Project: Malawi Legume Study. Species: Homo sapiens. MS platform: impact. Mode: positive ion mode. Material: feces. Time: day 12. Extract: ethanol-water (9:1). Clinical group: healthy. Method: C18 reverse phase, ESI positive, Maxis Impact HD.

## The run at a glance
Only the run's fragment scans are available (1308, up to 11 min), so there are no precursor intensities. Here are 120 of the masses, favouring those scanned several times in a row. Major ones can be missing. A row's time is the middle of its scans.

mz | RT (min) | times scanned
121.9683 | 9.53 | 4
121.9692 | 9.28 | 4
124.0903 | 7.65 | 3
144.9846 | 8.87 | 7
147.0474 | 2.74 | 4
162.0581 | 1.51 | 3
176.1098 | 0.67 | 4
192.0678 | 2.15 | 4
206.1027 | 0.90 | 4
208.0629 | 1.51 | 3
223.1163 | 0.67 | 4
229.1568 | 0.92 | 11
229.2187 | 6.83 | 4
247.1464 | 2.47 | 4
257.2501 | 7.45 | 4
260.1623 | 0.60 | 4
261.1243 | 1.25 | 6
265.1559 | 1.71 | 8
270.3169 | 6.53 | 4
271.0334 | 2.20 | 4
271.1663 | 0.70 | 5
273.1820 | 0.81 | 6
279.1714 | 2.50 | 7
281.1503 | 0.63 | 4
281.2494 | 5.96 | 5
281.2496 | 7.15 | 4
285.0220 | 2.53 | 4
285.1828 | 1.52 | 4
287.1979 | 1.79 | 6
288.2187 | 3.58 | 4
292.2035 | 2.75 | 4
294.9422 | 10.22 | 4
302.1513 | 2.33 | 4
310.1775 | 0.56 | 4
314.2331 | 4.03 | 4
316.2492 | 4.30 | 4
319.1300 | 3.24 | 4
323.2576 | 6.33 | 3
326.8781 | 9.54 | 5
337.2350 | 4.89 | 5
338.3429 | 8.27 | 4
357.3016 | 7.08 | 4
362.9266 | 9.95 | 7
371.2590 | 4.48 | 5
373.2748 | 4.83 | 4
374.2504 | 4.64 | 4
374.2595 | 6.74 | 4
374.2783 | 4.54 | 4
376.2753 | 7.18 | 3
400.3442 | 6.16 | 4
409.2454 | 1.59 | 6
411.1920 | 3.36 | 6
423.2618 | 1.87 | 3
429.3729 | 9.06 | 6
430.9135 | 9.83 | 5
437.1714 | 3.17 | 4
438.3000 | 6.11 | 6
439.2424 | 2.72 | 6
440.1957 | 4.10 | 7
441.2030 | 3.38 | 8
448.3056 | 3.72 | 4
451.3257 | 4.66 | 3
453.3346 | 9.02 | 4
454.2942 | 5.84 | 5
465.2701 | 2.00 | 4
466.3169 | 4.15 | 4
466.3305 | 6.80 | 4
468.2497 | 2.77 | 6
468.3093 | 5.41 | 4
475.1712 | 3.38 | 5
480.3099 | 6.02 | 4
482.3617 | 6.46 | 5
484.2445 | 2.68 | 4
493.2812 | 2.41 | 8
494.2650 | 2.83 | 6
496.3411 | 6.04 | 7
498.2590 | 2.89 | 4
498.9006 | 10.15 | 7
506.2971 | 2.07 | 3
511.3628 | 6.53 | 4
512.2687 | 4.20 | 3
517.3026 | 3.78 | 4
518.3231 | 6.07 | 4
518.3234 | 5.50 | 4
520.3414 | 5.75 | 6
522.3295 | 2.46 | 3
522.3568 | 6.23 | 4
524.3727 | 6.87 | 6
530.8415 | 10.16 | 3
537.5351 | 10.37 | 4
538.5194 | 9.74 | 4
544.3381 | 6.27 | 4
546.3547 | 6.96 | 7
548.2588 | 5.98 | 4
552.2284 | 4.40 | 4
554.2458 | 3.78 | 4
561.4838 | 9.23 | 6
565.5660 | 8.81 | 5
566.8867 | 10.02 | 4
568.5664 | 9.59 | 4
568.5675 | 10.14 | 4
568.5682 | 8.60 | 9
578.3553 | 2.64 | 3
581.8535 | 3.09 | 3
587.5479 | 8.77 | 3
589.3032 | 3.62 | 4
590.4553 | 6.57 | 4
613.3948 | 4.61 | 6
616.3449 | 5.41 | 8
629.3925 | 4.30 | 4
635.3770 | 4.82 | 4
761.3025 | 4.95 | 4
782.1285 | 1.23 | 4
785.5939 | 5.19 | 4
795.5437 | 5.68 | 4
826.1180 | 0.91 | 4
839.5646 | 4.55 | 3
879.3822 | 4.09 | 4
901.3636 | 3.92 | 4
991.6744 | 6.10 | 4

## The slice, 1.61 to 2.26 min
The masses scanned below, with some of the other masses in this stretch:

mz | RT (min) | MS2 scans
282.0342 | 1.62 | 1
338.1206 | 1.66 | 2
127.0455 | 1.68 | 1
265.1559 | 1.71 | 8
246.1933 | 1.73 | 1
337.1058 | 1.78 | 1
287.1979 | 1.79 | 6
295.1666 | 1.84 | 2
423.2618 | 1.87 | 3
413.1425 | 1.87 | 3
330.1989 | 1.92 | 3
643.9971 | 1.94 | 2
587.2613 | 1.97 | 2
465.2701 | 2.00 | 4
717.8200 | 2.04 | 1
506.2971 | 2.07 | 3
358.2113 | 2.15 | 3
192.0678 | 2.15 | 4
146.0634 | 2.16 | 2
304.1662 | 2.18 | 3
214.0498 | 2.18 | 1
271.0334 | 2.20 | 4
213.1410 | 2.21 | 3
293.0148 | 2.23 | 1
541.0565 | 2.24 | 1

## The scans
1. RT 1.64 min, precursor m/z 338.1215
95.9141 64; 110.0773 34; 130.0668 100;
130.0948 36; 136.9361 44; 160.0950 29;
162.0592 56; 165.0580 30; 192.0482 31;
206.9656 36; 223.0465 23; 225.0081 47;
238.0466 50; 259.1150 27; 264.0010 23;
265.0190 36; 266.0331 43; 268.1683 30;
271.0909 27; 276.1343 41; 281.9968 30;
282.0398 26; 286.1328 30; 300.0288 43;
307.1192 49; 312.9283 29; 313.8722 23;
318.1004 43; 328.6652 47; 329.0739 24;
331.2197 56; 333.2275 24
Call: Best ion formula, uncertain: C16H20NO7+. This scan alone may not settle the call.

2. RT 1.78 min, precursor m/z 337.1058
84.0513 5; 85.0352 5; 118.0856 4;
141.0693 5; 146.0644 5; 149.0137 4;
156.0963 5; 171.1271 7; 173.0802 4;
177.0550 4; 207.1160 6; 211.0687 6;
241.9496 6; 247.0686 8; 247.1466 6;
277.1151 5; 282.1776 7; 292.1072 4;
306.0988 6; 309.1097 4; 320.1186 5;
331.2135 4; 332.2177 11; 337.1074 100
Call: Best ion formula, uncertain: C18H18NaO5+. This ion alone may not settle the call.

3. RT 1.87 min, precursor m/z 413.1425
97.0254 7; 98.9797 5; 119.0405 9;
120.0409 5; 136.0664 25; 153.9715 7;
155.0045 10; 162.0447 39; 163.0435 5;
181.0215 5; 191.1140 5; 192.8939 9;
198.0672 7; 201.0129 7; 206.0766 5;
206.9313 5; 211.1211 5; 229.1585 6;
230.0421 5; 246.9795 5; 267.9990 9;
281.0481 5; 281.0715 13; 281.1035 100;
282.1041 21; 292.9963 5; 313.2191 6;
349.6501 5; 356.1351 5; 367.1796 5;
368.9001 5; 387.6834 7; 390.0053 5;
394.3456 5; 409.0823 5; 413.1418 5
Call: Tentatively N6-Threonylcarbamoyladenosine, CC(O)C(NC(=O)Nc1ncnc2c1ncn2C1OC(CO)C(O)C1O)C(=O)O (C15H20N6O8, [M+H]+). Estimated probability 0.52.
Structure candidates for C15H20N6O8 [M+H]+, most likely first:
N6-Threonylcarbamoyladenosine, CC(O)C(NC(=O)Nc1ncnc2c1ncn2C1OC(CO)C(O)C1O)C(=O)O: 0.52
CC(O)C(NC(=O)Nc1ncnc2c1ncn2C1(O)COC(CO)C1O)C(=O)O: 0.05
CC(O)C(NC(=O)Nc1ncnc2c1ncn2C1(CO)OCC(O)C1O)C(=O)O: 0.05
none of these: 0.38
Peak assignments:
413.1418 C15H21N6O8+ (precursor)
281.0715 C7H13N4O8+ (loss of C8H8N2)
206.0766 C6H12N3O5+
198.0672 C11H8N3O+
191.1140 C6H15N4O3+

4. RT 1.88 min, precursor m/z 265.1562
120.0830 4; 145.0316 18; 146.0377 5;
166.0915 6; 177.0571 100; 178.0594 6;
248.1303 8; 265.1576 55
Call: Candidate ion formulas, none certain: C14H21N2O3+ 0.18. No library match.

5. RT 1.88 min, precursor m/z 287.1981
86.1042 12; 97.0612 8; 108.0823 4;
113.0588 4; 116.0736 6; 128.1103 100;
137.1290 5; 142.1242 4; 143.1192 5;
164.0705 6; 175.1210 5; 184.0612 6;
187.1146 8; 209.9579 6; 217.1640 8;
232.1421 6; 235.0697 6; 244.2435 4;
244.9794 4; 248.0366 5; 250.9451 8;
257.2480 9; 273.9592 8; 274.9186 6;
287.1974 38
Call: Best ion formula, uncertain: C14H27N2O4+. This scan alone may not settle the call. Some main peaks are unassigned, so the spectrum may be mixed.

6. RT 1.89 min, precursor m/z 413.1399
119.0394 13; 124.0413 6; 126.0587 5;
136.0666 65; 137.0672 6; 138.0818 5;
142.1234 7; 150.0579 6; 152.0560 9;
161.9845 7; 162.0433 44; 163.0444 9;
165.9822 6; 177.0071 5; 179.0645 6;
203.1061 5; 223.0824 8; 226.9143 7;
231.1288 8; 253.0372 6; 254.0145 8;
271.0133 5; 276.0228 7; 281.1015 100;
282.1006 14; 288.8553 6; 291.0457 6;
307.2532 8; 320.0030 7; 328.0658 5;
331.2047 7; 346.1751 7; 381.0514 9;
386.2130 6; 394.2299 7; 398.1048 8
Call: Likely N6-Threonylcarbamoyladenosine, CC(O)C(NC(=O)Nc1ncnc2c1ncn2C1OC(CO)C(O)C1O)C(=O)O (C15H20N6O8, [M+H]+). Estimated probability 0.79.
Structure candidates for C15H20N6O8 [M+H]+, most likely first:
N6-Threonylcarbamoyladenosine, CC(O)C(NC(=O)Nc1ncnc2c1ncn2C1OC(CO)C(O)C1O)C(=O)O: 0.79
none of these: 0.21
Peak assignments:
282.1006 C14H12N5O2+
276.0228 C6H6N5O8+ (loss of C9H15N)
254.0145 C7H4N5O6+ (loss of C8H17NO2)
142.1234 C8H16NO+

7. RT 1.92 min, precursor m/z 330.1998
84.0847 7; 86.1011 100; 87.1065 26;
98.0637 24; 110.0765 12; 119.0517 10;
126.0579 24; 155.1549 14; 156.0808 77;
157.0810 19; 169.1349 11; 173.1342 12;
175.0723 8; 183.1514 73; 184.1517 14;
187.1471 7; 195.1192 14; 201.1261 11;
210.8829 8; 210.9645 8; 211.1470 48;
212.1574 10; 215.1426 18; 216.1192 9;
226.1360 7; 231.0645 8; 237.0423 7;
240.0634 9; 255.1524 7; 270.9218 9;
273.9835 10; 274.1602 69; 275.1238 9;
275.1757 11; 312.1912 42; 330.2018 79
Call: By mass alone: 169.1349 C9H17N2O+, 156.0808 C11H10N+, 155.1549 C9H19N2+. No confident formula. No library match.

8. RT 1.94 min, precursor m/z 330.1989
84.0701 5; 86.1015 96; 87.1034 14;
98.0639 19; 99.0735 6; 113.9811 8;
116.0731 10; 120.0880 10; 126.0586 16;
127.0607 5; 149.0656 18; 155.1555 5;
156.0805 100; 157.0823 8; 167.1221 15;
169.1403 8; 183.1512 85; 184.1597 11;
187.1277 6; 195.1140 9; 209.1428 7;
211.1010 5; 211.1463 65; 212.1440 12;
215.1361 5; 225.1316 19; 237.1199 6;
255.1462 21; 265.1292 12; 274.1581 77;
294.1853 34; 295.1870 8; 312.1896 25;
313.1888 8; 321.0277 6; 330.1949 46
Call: Losses from the precursor: H2O to 312.1896. By mass alone: 156.0805 C11H10N+, 155.1555 C9H19N2+. No confident formula. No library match.

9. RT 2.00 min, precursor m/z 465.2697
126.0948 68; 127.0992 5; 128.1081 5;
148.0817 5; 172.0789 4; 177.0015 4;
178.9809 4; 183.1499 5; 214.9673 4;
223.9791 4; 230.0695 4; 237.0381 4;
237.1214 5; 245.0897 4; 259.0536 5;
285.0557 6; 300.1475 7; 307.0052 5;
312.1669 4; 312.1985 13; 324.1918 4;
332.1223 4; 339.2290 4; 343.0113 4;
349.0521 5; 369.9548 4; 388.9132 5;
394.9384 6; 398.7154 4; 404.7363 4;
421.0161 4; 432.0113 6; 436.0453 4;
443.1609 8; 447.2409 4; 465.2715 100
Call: By mass alone: 128.1081 C7H14NO+. No confident formula. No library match.

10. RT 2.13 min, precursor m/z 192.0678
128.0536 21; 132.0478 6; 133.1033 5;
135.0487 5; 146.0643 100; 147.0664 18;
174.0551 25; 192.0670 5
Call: Best ion formula, uncertain: C7H14NO3S+. This scan alone may not settle the call. Estimated probability 0.67.
Peak assignments:
192.0670 C7H14NO3S+ (precursor)
146.0643 C6H12NOS+ (loss of CH2O2)
135.0487 C5H11O2S+ (loss of C2H3NO)
132.0478 C5H10NOS+ (loss of C2H4O2)
128.0536 C6H10NS+ (loss of CH2O2 + H2O)

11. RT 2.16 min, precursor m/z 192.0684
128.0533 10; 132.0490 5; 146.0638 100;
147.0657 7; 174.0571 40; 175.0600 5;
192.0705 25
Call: Best ion formula, uncertain: C7H14NO3S+. This scan alone may not settle the call. Estimated probability 0.67.
Peak assignments:
192.0705 C7H14NO3S+ (precursor)
174.0571 C7H12NO2S+ (loss of H2O)
146.0638 C6H12NOS+ (loss of CH2O2)
132.0490 C5H10NOS+ (loss of C2H4O2)
128.0533 C6H10NS+ (loss of CH2O2 + H2O)

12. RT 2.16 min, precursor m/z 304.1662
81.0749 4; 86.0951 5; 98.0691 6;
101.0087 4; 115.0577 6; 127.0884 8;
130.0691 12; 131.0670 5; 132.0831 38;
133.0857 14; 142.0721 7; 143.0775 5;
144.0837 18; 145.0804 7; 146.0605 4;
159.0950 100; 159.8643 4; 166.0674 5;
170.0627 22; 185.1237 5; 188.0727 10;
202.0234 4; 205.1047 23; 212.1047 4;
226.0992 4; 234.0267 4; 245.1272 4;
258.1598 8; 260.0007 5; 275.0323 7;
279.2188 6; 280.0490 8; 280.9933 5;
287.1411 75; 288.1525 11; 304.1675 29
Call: Ion C16H22N3O3+, likely [M+H]+ of C16H21N3O3; structure open. Some main peaks are unassigned, so the spectrum may be mixed.

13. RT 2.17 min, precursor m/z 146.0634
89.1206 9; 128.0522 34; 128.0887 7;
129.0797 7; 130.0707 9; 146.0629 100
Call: Ion C6H12NOS+, likely [M+H]+ of C6H11NOS; structure open. Estimated probability 0.89.
Peak assignments:
146.0629 C6H12NOS+ (precursor)
128.0522 C6H10NS+ (loss of H2O)

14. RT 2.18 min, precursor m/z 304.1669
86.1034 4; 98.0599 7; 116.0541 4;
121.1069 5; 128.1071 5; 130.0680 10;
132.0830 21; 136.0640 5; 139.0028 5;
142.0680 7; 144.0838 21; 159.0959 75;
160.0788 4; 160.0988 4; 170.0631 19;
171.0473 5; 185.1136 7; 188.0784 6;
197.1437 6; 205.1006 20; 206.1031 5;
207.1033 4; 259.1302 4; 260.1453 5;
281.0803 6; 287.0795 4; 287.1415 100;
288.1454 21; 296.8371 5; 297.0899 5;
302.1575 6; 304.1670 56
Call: Best ion formula, uncertain: C16H22N3O3+.

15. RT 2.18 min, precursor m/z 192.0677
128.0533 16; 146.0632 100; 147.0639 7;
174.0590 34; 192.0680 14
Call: Ion C7H14NO3S+, likely [M+H]+ of C7H13NO3S; structure open. Estimated probability 0.80.
Peak assignments:
192.0680 C7H14NO3S+ (precursor)
174.0590 C7H12NO2S+ (loss of H2O)
146.0632 C6H12NOS+ (loss of CH2O2)
128.0533 C6H10NS+ (loss of CH2O2 + H2O)

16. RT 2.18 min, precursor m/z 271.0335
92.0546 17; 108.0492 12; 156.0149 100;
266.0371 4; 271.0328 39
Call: The ion is C9H11N4O2S2+. This scan alone may not settle the call.

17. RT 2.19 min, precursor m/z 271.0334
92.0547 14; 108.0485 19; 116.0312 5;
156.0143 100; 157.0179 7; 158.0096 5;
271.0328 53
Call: Level 2: sulfamethizole | C9H10N4O2S2 | [M+H]+ | Cc1nnc(NS(=O)(=O)c2ccc(N)cc2)s1.
Peak assignments:
271.0328 C9H11N4O2S2+ (precursor)
158.0096 C6H8NS2+ (loss of C3H3N3O2)

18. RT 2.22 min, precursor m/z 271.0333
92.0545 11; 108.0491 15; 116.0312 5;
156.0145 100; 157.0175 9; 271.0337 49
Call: sulfamethizole, Cc1nnc(NS(=O)(=O)c2ccc(N)cc2)s1; C9H10N4O2S2, [M+H]+. No standard was run.

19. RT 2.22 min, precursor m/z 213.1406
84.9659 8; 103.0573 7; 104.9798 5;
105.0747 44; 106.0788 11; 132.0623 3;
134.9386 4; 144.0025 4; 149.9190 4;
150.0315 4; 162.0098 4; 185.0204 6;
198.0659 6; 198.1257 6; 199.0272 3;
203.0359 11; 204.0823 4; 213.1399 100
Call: Best ion formula, uncertain: C14H17N2+. This scan alone may not settle the call.

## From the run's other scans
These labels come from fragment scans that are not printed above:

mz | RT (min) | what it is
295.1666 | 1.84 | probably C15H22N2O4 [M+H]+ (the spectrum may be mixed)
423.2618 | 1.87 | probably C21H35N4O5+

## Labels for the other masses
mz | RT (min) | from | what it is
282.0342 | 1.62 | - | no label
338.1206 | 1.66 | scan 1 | tentatively C16H20NO7+
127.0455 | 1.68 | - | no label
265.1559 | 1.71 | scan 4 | no label
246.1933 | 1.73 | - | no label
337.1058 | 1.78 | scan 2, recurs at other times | tentatively C18H18NaO5+ (perhaps background, or a peak's tail)
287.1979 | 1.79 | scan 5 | tentatively C14H27N2O4+ (the spectrum may be mixed)
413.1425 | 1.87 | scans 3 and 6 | likely N6-Threonylcarbamoyladenosine, C15H20N6O8 [M+H]+
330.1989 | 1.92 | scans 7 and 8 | no label
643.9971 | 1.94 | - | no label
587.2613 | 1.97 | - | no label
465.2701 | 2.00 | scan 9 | no label
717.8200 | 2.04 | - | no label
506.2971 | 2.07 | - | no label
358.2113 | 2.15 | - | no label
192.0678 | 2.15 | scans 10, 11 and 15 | probably C7H13NO3S [M+H]+
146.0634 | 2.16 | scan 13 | probably C6H11NOS [M+H]+
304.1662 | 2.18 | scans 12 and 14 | probably C16H21N3O3 [M+H]+ (the spectrum may be mixed)
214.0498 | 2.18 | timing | probably [M+Na]+ of the molecule that gives 192.0678 (C7H13NO3S)
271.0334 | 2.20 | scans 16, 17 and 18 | putatively sulfamethizole, C9H10N4O2S2 [M+H]+, often an added standard
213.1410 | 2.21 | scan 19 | tentatively C14H17N2+
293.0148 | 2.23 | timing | probably [M+Na]+ of the molecule that gives 271.0334 (putatively sulfamethizole), often an added standard
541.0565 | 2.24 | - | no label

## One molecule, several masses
- At 2.15 min, 2 masses probably come from one molecule, C7H13NO3S: 192.0678 [M+H]+ and 214.0498 [M+Na]+.
- At 2.20 min, 2 masses probably come from one molecule, putatively sulfamethizole (C9H10N4O2S2), often an added standard: 271.0334 [M+H]+ and 293.0148 [M+Na]+.